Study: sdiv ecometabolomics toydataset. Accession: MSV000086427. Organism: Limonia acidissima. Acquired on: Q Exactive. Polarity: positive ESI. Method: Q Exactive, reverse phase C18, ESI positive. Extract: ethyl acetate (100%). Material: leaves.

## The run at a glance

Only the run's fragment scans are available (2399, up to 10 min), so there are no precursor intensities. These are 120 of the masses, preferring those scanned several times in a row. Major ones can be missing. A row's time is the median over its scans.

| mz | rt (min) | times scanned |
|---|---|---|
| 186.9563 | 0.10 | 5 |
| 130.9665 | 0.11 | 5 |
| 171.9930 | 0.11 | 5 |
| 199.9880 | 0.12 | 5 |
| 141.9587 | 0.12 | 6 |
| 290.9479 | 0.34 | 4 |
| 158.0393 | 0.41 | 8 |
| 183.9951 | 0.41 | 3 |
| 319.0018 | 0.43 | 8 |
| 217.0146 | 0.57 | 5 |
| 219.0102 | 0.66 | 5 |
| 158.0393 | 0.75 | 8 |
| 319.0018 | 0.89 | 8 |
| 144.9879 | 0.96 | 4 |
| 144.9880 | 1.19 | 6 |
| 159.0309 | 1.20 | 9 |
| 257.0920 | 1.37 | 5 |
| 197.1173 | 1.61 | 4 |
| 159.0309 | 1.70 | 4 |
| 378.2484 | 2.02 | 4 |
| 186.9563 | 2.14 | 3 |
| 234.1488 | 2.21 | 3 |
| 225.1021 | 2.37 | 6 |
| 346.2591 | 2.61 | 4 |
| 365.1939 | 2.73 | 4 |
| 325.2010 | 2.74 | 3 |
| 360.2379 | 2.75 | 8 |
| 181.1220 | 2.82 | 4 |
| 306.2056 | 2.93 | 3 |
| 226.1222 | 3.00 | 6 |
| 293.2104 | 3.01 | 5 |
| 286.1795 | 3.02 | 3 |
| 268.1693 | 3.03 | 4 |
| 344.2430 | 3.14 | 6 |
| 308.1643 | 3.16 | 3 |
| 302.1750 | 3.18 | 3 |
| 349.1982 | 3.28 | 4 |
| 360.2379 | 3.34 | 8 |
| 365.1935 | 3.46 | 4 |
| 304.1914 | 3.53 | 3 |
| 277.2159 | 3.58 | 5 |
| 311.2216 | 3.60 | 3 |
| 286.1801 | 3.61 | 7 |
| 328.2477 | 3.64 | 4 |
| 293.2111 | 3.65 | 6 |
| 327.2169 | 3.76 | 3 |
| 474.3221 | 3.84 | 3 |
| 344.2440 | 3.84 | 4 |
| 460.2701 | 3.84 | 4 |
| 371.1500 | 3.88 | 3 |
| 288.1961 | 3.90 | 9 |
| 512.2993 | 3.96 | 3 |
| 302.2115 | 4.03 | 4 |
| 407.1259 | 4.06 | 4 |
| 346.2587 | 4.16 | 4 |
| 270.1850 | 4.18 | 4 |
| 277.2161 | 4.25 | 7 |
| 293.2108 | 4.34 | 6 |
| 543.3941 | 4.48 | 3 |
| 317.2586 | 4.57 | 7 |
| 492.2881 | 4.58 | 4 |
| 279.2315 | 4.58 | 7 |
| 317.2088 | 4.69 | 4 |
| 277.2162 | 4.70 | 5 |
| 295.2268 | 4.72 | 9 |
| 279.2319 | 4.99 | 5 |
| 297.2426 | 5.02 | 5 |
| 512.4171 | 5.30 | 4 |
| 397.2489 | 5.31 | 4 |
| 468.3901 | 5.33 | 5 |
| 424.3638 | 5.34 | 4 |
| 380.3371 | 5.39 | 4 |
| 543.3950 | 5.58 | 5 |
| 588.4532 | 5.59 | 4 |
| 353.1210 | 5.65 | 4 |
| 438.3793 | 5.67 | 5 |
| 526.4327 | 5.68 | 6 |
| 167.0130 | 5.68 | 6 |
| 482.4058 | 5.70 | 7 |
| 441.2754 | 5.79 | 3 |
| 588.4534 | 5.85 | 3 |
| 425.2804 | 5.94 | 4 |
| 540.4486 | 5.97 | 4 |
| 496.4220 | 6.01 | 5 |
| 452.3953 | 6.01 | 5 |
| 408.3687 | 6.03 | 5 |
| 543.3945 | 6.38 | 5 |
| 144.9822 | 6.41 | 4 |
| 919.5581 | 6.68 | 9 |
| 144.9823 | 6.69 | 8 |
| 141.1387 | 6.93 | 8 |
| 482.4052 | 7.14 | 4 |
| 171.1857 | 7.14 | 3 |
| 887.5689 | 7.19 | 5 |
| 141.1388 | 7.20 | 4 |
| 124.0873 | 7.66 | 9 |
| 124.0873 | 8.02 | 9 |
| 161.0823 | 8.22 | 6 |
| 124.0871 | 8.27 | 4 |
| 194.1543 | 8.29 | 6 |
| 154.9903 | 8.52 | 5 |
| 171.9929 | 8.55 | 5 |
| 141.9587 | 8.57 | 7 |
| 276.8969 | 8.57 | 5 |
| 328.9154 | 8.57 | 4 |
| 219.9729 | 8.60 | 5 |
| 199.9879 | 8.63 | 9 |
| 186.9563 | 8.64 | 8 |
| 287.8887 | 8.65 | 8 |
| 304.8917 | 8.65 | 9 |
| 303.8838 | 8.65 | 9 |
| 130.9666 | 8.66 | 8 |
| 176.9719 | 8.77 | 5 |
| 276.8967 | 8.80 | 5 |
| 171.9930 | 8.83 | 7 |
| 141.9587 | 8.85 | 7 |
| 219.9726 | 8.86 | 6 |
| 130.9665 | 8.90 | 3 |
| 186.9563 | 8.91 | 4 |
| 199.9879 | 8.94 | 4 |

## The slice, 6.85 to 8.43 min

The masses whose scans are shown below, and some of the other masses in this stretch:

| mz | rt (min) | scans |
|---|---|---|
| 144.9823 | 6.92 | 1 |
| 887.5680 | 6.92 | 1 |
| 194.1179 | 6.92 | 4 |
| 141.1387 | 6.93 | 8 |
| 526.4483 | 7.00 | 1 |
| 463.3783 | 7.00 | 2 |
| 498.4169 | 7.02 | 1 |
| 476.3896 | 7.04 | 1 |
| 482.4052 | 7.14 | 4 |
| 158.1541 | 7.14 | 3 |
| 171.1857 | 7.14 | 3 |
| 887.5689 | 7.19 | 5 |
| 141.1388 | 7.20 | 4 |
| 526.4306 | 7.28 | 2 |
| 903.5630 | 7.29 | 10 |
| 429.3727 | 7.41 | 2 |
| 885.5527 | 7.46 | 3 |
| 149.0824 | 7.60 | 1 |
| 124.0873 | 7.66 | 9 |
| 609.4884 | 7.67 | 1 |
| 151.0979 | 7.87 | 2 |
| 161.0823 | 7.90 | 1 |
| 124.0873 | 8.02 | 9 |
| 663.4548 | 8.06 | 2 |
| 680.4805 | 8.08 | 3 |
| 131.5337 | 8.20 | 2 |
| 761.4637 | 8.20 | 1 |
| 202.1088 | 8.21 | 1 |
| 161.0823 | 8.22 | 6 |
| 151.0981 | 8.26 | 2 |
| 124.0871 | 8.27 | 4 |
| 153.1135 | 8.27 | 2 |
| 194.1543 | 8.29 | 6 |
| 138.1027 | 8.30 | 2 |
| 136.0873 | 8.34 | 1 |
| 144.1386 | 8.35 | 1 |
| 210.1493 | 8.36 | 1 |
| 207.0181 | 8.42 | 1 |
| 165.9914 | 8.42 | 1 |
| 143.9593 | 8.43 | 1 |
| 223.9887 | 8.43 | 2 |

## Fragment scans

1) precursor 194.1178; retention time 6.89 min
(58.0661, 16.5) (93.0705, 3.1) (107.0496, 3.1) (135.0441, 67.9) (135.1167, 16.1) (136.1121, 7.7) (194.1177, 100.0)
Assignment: Ion formula C11H16NO2+; adduct and structure open. Estimated probability 1.00.
Fragment ions: m/z 58.0661 C3H8N+ (loss of C8H8O2); m/z 93.0705 C7H9+ (loss of C4H7NO2); m/z 107.0496 C7H7O+ (loss of C4H9NO); m/z 135.0441 C8H7O2+ (loss of C3H9N); m/z 135.1167 C10H15+ (loss of CHNO2); m/z 136.1121 C9H14N+ (loss of C2H2O2); m/z 194.1177 precursor

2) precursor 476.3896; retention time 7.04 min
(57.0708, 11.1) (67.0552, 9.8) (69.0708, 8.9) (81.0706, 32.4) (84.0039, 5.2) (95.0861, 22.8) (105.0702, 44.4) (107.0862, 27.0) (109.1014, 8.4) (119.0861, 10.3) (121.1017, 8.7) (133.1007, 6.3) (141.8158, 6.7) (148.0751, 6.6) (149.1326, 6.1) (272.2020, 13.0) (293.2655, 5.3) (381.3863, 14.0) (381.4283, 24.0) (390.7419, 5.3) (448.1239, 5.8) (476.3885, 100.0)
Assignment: Tentative formulas, best first: C33H50NO+, score 0.74. The first would be C33H49NO as [M+H]+. Under C33H50NO+: peaks explained: 272.2020 C18H26NO+, 149.1326 C11H17+, 148.0751 C9H10NO+, 133.1007 C10H13+, 121.1017 C9H13+, 119.0861 C9H11+, 109.1014 C8H13+, 107.0862 C8H11+, 105.0702 C8H9+, 95.0861 C7H11+, 81.0706 C6H9+, 69.0708 C5H9+, 67.0552 C5H7+, 57.0708 C4H9+. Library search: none.

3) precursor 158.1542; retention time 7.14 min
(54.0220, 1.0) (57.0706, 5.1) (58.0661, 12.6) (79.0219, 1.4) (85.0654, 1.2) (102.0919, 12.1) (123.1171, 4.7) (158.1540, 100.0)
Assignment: [M+H]+ of C9H19NO, probably 2,2,6,6-Tetramethyl-4-piperidinol, CC1(C)CC(O)CC(C)(C)N1. Estimated probability 0.76.
Fragment ions: m/z 57.0706 C4H9+ (loss of C5H11NO); m/z 58.0661 C3H8N+ (loss of C6H12O); m/z 85.0654 C5H9O+ (loss of C4H11N); m/z 102.0919 C5H12NO+ (loss of C4H8); m/z 123.1171 C9H15+ (loss of H2O + NH3); m/z 158.1540 precursor
Chance of each structure for C9H19NO [M+H]+: 2,2,6,6-Tetramethyl-4-piperidinol, CC1(C)CC(O)CC(C)(C)N1 (76%); something else (24%)

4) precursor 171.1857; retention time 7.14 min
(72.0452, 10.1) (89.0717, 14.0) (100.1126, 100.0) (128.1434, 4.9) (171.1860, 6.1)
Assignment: Likely formula C10H22N2 ([M+H]+, ion C10H23N2+). Estimated probability 0.89.
Fragment ions: m/z 100.1126 C6H14N+ (loss of C4H9N); m/z 128.1434 C8H18N+ (loss of C2H5N); m/z 171.1860 precursor

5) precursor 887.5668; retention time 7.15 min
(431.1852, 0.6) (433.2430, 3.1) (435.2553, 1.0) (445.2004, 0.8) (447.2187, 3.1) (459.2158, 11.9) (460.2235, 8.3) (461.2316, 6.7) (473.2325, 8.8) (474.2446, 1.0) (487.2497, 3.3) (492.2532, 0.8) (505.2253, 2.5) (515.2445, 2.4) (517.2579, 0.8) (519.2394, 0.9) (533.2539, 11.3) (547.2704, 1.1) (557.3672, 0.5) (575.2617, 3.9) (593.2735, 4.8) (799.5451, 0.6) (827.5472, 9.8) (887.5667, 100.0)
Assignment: Ion formula probably C55H75N4O6+. Estimated probability 0.58.
Fragment ions: m/z 433.2430 C22H33N4O5+; m/z 445.2004 C28H29O5+; m/z 459.2158 C29H31O5+; m/z 460.2235 C27H30N3O4+; m/z 461.2316 C29H33O5+; m/z 474.2446 C33H32NO2+; m/z 505.2253 C31H29N4O3+; m/z 519.2394 C32H31N4O3+; m/z 533.2539 C33H33N4O3+; m/z 547.2704 C34H35N4O3+; m/z 557.3672 C38H45N4+; m/z 593.2735 C35H37N4O5+; m/z 799.5451 C53H71N2O4+ (loss of C2H4N2O2); m/z 827.5472 C53H71N4O4+ (loss of C2H4O2); m/z 887.5667 precursor

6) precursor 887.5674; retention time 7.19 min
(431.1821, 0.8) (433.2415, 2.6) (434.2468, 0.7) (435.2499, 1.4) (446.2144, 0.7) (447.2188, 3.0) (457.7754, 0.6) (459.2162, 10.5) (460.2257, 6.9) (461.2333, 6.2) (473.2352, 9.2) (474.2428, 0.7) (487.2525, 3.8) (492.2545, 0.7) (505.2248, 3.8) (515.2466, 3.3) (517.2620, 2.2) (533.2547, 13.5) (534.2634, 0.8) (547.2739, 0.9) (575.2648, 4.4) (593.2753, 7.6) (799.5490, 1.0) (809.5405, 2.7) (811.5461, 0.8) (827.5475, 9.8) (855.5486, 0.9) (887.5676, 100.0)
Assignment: Ion formula probably C55H75N4O6+. Estimated probability 0.58.
Fragment ions: m/z 431.1821 C34H23+; m/z 435.2499 C23H35N2O6+; m/z 446.2144 C31H28NO2+; m/z 474.2428 C33H32NO2+; m/z 487.2525 C32H31N4O+; m/z 492.2545 C33H34NO3+; m/z 505.2248 C31H29N4O3+; m/z 533.2547 C33H33N4O3+; m/z 547.2739 C34H35N4O3+; m/z 575.2648 C35H35N4O4+; m/z 593.2753 C35H37N4O5+; m/z 809.5405 C53H69N4O3+ (loss of C2H6O3); m/z 827.5475 C53H71N4O4+ (loss of C2H4O2); m/z 855.5486 C54H71N4O5+ (loss of CH4O); m/z 887.5676 precursor

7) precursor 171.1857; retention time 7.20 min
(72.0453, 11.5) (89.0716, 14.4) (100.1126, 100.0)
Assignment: Likely formula C10H22N2 ([M+H]+, ion C10H23N2+). Estimated probability 0.89.
Fragment ions: m/z 100.1126 C6H14N+ (loss of C4H9N)

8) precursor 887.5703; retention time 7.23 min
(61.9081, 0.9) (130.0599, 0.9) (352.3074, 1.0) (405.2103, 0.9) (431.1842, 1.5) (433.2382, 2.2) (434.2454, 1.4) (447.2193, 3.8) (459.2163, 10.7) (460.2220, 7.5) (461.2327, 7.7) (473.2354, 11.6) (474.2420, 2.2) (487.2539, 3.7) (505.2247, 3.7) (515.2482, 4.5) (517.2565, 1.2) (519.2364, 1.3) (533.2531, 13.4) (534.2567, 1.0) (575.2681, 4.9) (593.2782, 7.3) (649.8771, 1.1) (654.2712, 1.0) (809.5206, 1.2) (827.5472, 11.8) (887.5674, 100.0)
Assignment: Ion formula probably C55H75N4O6+. Estimated probability 0.58. Likely class: Tetrapyrroles and derivatives.
Fragment ions: m/z 434.2454 C26H32N3O3+; m/z 460.2220 C27H30N3O4+; m/z 487.2539 C25H35N4O6+; m/z 505.2247 C31H29N4O3+; m/z 515.2482 C33H31N4O2+; m/z 517.2565 C32H37O6+; m/z 575.2681 C35H35N4O4+; m/z 593.2782 C35H37N4O5+; m/z 809.5206 C49H69N4O6+ (loss of C6H6); m/z 827.5472 C53H71N4O4+ (loss of C2H4O2); m/z 887.5674 precursor

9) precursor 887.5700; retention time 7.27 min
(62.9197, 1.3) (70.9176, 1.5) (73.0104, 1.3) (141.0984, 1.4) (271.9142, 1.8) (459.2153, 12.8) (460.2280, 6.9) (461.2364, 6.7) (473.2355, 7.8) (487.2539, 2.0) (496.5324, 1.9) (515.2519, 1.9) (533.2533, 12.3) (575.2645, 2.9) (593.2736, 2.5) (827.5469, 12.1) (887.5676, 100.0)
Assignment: Ion formula probably C55H75N4O6+. Estimated probability 0.58.
Fragment ions: m/z 459.2153 C29H31O5+; m/z 460.2280 C32H30NO2+; m/z 461.2364 C30H29N4O+; m/z 487.2539 C25H35N4O6+; m/z 575.2645 C35H35N4O4+; m/z 593.2736 C35H37N4O5+; m/z 827.5469 C53H71N4O4+ (loss of C2H4O2); m/z 887.5676 precursor

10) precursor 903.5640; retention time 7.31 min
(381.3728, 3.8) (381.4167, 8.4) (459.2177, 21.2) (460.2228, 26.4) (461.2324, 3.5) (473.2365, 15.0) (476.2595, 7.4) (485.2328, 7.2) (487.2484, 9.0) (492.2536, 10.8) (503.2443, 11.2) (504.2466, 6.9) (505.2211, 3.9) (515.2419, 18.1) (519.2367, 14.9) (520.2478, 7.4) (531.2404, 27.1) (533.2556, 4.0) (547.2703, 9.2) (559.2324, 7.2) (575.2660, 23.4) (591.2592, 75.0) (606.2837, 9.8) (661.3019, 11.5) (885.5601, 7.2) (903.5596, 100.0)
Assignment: Ion formula probably C55H75N4O7+. Estimated probability 0.81.
Fragment ions: m/z 381.3728 C25H49O2+; m/z 460.2228 C27H30N3O4+; m/z 473.2365 C31H29N4O+; m/z 476.2595 C33H34NO2+; m/z 492.2536 C33H34NO3+; m/z 505.2211 C30H33O7+; m/z 515.2419 C32H35O6+; m/z 519.2367 C31H35O7+; m/z 575.2660 C35H35N4O4+; m/z 591.2592 C35H35N4O5+; m/z 606.2837 C38H40NO6+; m/z 661.3019 C39H41N4O6+; m/z 903.5596 precursor

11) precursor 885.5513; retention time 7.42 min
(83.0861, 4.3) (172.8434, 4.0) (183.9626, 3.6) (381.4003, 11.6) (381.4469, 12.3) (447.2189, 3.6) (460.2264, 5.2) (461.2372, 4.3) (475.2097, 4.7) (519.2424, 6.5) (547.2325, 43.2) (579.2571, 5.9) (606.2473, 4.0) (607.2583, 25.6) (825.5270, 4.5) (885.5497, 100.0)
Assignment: Tentatively Pheophytin-b, C=Cc1c(C)c2cc3nc(c4c5[nH]c(cc6nc(cc1[nH]2)C(C=O)=C6CC)c(C)c5C(=O)C4C(=O)OC)C(CCC(=O)OCC=C(C)CCCC(C)CCCC(C)CCCC(C)C)C3C or a related isomer (C55H72N4O6, [M+H]+). Estimated probability 0.61. Likely class: Tetrapyrroles and derivatives.
Fragment ions: m/z 83.0861 C6H11+; m/z 381.4469 C27H57+; m/z 461.2372 C30H29N4O+; m/z 475.2097 C29H31O6+; m/z 519.2424 C32H31N4O3+; m/z 547.2325 C33H31N4O4+; m/z 607.2583 C35H35N4O6+; m/z 885.5497 precursor

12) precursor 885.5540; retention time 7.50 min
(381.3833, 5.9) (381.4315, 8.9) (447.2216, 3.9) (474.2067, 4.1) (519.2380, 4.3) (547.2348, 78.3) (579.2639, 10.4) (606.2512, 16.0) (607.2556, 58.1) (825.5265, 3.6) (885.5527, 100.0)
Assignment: Tentatively Pheophytin-b, C=Cc1c(C)c2cc3nc(c4c5[nH]c(cc6nc(cc1[nH]2)C(C=O)=C6CC)c(C)c5C(=O)C4C(=O)OC)C(CCC(=O)OCC=C(C)CCCC(C)CCCC(C)CCCC(C)C)C3C or a related isomer (C55H72N4O6, [M+H]+). Estimated probability 0.65.
Fragment ions: m/z 381.3833 C24H49N2O+; m/z 447.2216 C29H27N4O+; m/z 474.2067 C32H28NO3+; m/z 519.2380 C32H31N4O3+; m/z 547.2348 C33H31N4O4+; m/z 579.2639 C34H35N4O5+; m/z 606.2512 C35H34N4O6+•; m/z 607.2556 C35H35N4O6+; m/z 825.5265 C54H69N2O5+ (loss of CH4N2O); m/z 885.5527 precursor

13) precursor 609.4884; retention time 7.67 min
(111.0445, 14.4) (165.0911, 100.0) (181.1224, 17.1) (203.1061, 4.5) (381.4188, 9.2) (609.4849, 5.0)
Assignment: Ion formula C40H65O4+; adduct and structure open. Estimated probability 0.92.
Fragment ions: m/z 111.0445 C6H7O2+; m/z 165.0911 C10H13O2+; m/z 181.1224 C11H17O2+; m/z 203.1061 C13H15O2+; m/z 609.4849 precursor

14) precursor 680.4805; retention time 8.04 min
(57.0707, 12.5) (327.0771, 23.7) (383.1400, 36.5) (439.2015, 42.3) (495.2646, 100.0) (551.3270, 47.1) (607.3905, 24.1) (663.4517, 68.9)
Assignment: [M+NH4]+ of C42H63O4P, probably Tris(2,4-di-tert-butylphenyl)phosphate, CC(C)(C)c1ccc(OP(=O)(Oc2ccc(C(C)(C)C)cc2C(C)(C)C)Oc2ccc(C(C)(C)C)cc2C(C)(C)C)c(C(C)(C)C)c1. Estimated probability 0.84.
Fragment ions: m/z 57.0707 C4H9+; m/z 327.0771 C18H16O4P+; m/z 383.1400 C22H24O4P+; m/z 439.2015 C26H32O4P+; m/z 495.2646 C30H40O4P+ (loss of C12H27N); m/z 551.3270 C34H48O4P+ (loss of C8H19N); m/z 607.3905 C38H56O4P+ (loss of C4H11N); m/z 663.4517 C42H64O4P+ (loss of NH3)
Chance of each structure for C42H63O4P [M+NH4]+: Tris(2,4-di-tert-butylphenyl)phosphate, CC(C)(C)c1ccc(OP(=O)(Oc2ccc(C(C)(C)C)cc2C(C)(C)C)Oc2ccc(C(C)(C)C)cc2C(C)(C)C)c(C(C)(C)C)c1 (84%); something else (16%)

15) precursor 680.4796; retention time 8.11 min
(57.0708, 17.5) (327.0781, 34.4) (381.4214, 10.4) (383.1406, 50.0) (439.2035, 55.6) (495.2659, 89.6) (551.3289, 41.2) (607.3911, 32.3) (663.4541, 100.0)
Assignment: [M+NH4]+ of C42H63O4P, probably Tris(2,4-di-tert-butylphenyl)phosphate, CC(C)(C)c1ccc(OP(=O)(Oc2ccc(C(C)(C)C)cc2C(C)(C)C)Oc2ccc(C(C)(C)C)cc2C(C)(C)C)c(C(C)(C)C)c1. Estimated probability 0.83.
Fragment ions: m/z 57.0708 C4H9+; m/z 327.0781 C18H16O4P+; m/z 383.1406 C22H24O4P+; m/z 439.2035 C26H32O4P+; m/z 495.2659 C30H40O4P+ (loss of C12H27N); m/z 551.3289 C34H48O4P+ (loss of C8H19N); m/z 607.3911 C38H56O4P+ (loss of C4H11N); m/z 663.4541 C42H64O4P+ (loss of NH3)
Chance of each structure for C42H63O4P [M+NH4]+: Tris(2,4-di-tert-butylphenyl)phosphate, CC(C)(C)c1ccc(OP(=O)(Oc2ccc(C(C)(C)C)cc2C(C)(C)C)Oc2ccc(C(C)(C)C)cc2C(C)(C)C)c(C(C)(C)C)c1 (83%); something else (17%)

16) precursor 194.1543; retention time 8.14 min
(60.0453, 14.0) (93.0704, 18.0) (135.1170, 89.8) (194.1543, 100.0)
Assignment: Likely formula C12H19NO ([M+H]+, ion C12H20NO+). Estimated probability 0.89.
Fragment ions: m/z 60.0453 C2H6NO+ (loss of C10H14); m/z 93.0704 C7H9+ (loss of C5H11NO); m/z 135.1170 C10H15+ (loss of C2H5NO); m/z 194.1543 precursor
Chance of each structure for C12H19NO [M+H]+: N-(1-adamantyl)acetamide, CC(=O)NC12CC3CC(CC(C3)C1)C2 (34%); Bipolamide B, CCC(C)C=C(C)C=CC=CC(N)=O (6%); N-[(1R,2R,6R,7R,8R)-8-tricyclo[5.2.1.02,6]decanyl]acetamide, CC(=O)NC1CC2CC1C1CCCC21 (5%); something else (55%)

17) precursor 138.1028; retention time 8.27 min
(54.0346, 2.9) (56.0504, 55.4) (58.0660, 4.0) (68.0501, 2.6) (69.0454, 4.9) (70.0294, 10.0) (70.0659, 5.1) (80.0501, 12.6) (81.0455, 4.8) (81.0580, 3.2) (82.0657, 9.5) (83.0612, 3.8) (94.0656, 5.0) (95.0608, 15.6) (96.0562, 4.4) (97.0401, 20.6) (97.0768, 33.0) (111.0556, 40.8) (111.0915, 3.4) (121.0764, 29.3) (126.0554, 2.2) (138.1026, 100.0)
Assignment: Ion formula C7H12N3+; adduct and structure open. Estimated probability 1.00.
Fragment ions: m/z 54.0346 C3H4N+ (loss of C4H8N2); m/z 56.0504 C3H6N+ (loss of C4H6N2); m/z 58.0660 C3H8N+ (loss of C4H4N2); m/z 68.0501 C4H6N+ (loss of C3H6N2); m/z 69.0454 C3H5N2+ (loss of C4H7N); m/z 70.0659 C4H8N+ (loss of C3H4N2); m/z 80.0501 C5H6N+ (loss of C2H6N2); m/z 81.0455 C4H5N2+ (loss of C3H7N); m/z 82.0657 C5H8N+ (loss of C2H4N2); m/z 83.0612 C4H7N2+ (loss of C3H5N); m/z 94.0656 C6H8N+ (loss of CH4N2); m/z 95.0608 C5H7N2+ (loss of C2H5N); m/z 96.0562 C4H6N3+ (loss of C3H6); m/z 97.0768 C5H9N2+ (loss of C2H3N); m/z 111.0915 C6H11N2+ (loss of HCN); m/z 121.0764 C7H9N2+ (loss of NH3); m/z 138.1026 precursor

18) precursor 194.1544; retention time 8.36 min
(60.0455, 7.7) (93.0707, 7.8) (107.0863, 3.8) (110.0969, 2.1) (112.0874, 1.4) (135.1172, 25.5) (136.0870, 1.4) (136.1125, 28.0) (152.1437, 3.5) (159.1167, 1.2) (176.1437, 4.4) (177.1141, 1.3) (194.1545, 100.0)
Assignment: Likely formula C12H19NO ([M+H]+, ion C12H20NO+). Estimated probability 0.85.
Fragment ions: m/z 60.0455 C2H6NO+ (loss of C10H14); m/z 93.0707 C7H9+ (loss of C5H11NO); m/z 107.0863 C8H11+ (loss of C4H9NO); m/z 110.0969 C7H12N+ (loss of C5H8O); m/z 135.1172 C10H15+ (loss of C2H5NO); m/z 136.1125 C9H14N+ (loss of C3H6O); m/z 152.1437 C10H18N+ (loss of C2H2O); m/z 159.1167 C12H15+ (loss of H2O + NH3); m/z 176.1437 C12H18N+ (loss of H2O); m/z 194.1545 precursor
Chance of each structure for C12H19NO [M+H]+: N-(1-adamantyl)acetamide, CC(=O)NC12CC3CC(CC(C3)C1)C2 (6%); N-(4,7,7-trimethyl-3-bicyclo[4.1.0]hept-4-enyl)acetamide, CC(=O)NC1CC2C(C=C1C)C2(C)C (4%); something else (90%)

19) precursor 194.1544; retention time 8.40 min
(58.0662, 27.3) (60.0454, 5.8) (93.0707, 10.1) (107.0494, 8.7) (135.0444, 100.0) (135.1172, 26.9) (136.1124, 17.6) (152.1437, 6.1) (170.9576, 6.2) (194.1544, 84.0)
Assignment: Likely formula C12H19NO ([M+H]+, ion C12H20NO+).

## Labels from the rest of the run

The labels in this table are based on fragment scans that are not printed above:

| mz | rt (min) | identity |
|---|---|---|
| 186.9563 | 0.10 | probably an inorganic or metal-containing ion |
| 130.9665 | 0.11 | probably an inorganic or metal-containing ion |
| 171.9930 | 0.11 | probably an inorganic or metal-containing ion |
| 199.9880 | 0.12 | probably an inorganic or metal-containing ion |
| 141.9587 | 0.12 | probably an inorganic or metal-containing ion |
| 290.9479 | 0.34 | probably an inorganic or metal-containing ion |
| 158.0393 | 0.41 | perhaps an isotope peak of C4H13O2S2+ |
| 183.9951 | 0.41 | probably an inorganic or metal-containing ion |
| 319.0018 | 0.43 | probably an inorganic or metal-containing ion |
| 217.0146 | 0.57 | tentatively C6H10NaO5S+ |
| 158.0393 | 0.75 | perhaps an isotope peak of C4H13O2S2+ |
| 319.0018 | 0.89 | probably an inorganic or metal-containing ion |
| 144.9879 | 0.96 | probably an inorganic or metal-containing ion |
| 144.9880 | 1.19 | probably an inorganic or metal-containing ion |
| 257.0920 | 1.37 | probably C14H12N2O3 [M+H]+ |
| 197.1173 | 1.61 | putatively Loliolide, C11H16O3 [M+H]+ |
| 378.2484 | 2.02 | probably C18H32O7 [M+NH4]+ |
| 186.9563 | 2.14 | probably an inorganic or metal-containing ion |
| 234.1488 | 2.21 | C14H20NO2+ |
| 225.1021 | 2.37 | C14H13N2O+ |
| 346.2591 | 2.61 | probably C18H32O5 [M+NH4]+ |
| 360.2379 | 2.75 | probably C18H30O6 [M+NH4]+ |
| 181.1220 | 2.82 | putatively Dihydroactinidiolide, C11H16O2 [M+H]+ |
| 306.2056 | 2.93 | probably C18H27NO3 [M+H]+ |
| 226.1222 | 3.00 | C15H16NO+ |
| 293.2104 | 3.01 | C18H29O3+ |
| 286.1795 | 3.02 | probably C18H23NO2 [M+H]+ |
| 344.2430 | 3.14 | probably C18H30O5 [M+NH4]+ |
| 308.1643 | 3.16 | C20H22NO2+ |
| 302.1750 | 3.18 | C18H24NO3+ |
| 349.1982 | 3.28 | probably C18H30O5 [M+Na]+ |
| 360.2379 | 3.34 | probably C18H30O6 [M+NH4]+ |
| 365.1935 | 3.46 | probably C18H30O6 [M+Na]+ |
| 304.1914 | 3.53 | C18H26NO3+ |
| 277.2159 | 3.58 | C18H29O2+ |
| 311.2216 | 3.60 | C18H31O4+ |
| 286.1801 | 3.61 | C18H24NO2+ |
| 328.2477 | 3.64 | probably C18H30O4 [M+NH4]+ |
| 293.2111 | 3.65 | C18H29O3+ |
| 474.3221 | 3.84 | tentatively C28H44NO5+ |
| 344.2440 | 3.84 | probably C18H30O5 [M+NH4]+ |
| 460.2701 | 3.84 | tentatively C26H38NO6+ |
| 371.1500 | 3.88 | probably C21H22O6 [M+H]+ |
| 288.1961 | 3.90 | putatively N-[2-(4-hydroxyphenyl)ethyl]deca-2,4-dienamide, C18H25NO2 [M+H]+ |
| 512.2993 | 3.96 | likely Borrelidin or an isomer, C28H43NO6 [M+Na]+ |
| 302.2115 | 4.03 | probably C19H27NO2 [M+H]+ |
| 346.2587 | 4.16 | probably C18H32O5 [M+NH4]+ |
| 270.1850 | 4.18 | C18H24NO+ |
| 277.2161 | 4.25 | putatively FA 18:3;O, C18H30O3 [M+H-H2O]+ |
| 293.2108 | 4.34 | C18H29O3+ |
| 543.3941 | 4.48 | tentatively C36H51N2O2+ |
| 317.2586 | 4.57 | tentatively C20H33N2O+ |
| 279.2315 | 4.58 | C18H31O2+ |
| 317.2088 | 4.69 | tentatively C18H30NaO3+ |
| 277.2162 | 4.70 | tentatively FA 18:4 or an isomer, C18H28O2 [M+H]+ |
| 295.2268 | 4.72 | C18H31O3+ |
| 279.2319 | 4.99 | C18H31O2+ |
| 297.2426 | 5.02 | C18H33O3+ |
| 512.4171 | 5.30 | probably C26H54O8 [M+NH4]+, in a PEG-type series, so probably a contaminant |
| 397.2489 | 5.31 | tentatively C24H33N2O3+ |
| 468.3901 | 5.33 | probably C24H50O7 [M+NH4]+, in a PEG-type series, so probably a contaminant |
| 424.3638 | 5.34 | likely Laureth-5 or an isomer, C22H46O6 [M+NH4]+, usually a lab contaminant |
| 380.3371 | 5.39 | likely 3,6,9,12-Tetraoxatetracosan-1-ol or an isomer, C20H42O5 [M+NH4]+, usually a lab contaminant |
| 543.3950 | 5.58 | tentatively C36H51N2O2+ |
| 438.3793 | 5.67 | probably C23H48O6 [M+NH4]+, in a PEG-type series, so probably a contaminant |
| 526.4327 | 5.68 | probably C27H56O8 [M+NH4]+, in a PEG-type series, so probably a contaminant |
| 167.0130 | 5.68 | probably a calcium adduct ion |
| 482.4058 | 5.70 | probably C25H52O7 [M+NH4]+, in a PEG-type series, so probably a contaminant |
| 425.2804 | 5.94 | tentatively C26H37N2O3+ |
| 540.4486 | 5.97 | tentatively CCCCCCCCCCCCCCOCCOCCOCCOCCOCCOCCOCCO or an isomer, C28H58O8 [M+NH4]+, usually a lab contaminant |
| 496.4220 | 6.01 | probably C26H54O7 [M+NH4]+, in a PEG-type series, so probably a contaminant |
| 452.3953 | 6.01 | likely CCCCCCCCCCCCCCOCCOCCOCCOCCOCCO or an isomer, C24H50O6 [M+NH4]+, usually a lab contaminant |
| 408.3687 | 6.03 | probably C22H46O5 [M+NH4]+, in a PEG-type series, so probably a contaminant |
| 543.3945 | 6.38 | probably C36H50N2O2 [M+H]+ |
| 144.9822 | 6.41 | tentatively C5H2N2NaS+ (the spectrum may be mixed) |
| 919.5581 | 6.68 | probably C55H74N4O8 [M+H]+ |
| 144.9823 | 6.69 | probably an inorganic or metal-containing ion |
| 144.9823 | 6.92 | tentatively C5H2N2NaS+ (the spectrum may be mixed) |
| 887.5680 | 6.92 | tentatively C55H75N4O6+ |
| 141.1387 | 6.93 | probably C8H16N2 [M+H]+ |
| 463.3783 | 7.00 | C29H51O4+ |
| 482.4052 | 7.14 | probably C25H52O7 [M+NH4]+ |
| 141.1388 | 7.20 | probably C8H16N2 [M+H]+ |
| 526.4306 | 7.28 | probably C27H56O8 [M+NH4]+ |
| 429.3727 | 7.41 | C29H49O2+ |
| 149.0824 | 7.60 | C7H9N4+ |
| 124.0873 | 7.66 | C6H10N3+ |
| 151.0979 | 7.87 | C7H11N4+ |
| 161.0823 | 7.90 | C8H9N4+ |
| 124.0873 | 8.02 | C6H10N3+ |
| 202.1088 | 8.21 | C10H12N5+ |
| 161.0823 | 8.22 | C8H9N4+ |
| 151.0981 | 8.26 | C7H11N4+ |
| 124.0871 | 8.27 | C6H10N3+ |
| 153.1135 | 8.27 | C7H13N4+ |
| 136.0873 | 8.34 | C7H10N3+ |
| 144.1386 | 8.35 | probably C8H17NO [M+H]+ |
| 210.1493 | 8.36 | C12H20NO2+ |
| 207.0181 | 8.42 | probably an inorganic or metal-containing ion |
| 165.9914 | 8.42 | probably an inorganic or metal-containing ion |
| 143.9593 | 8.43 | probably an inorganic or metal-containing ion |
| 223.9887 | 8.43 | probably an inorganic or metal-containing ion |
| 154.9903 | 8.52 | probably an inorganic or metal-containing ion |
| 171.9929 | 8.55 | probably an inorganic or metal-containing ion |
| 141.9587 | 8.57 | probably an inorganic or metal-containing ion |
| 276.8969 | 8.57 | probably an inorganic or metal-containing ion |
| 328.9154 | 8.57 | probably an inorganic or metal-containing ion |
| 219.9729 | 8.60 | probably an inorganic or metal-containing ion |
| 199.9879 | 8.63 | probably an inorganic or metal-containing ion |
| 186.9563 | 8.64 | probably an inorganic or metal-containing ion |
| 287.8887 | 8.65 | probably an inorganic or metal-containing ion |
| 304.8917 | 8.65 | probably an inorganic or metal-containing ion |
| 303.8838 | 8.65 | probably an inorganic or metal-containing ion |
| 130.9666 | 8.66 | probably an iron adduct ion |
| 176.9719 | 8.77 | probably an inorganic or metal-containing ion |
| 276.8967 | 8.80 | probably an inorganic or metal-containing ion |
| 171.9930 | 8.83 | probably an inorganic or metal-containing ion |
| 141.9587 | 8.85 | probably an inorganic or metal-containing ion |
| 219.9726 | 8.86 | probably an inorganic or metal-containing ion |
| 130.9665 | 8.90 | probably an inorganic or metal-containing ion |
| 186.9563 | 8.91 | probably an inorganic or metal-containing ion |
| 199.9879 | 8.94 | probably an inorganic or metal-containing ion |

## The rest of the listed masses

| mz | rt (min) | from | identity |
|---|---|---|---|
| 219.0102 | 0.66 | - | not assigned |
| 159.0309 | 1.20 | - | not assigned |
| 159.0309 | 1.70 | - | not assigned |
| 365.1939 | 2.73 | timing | probably [M+Na]+ of the molecule that gives 360.2379 (C18H30O6) |
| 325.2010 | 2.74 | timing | probably [M+H-H2O]+ of the molecule that gives 360.2379 (C18H30O6) |
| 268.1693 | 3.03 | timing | probably [M+H-H2O]+ of the molecule that gives 286.1795 (C18H23NO2) |
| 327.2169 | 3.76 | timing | probably [M+H]+ of the molecule that gives 344.2440 (C18H30O5) |
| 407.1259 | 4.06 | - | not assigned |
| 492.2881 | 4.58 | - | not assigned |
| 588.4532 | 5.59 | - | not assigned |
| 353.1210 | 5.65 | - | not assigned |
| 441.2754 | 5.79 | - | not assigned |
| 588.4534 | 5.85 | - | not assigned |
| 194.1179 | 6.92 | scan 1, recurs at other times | C11H16NO2+ (perhaps background, or a peak's tail) |
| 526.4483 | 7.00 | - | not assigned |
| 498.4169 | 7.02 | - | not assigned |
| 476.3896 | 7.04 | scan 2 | not assigned |
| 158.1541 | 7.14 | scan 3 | likely 2,2,6,6-Tetramethyl-4-piperidinol, C9H19NO [M+H]+, usually a lab contaminant |
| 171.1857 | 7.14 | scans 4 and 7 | probably C10H22N2 [M+H]+ |
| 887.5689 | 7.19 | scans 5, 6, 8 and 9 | tentatively C55H75N4O6+ |
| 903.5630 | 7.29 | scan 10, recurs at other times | tentatively C55H75N4O7+ (perhaps background, or a peak's tail) |
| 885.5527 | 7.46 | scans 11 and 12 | tentatively Pheophytin-b or an isomer, C55H72N4O6 [M+H]+ |
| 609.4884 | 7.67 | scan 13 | C40H65O4+ |
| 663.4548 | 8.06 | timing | probably [M+H]+ of the molecule that gives 680.4805 (likely Tris(2,4-di-tert-butylphenyl)phosphate), usually a lab contaminant |
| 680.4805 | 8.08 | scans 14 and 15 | likely Tris(2,4-di-tert-butylphenyl)phosphate, C42H63O4P [M+NH4]+, usually a lab contaminant |
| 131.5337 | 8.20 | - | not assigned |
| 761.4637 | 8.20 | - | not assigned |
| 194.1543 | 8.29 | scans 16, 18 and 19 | probably C12H19NO [M+H]+ |
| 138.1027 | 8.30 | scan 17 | C7H12N3+ |

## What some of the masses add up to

- At 2.75 min, 3 masses probably come from one molecule, C18H30O6: 360.2379 [M+NH4]+, 365.1939 [M+Na]+ and 325.2010 [M+H-H2O]+.
- At 3.02 min, 2 masses probably come from one molecule, C18H23NO2: 286.1795 [M+H]+ and 268.1693 [M+H-H2O]+.
- At 3.84 min, 2 masses probably come from one molecule, C18H30O5: 344.2440 [M+NH4]+ and 327.2169 [M+H]+.
- At 8.08 min, 2 masses probably come from one molecule, likely Tris(2,4-di-tert-butylphenyl)phosphate (C42H63O4P), usually a lab contaminant: 680.4805 [M+NH4]+ and 663.4548 [M+H]+.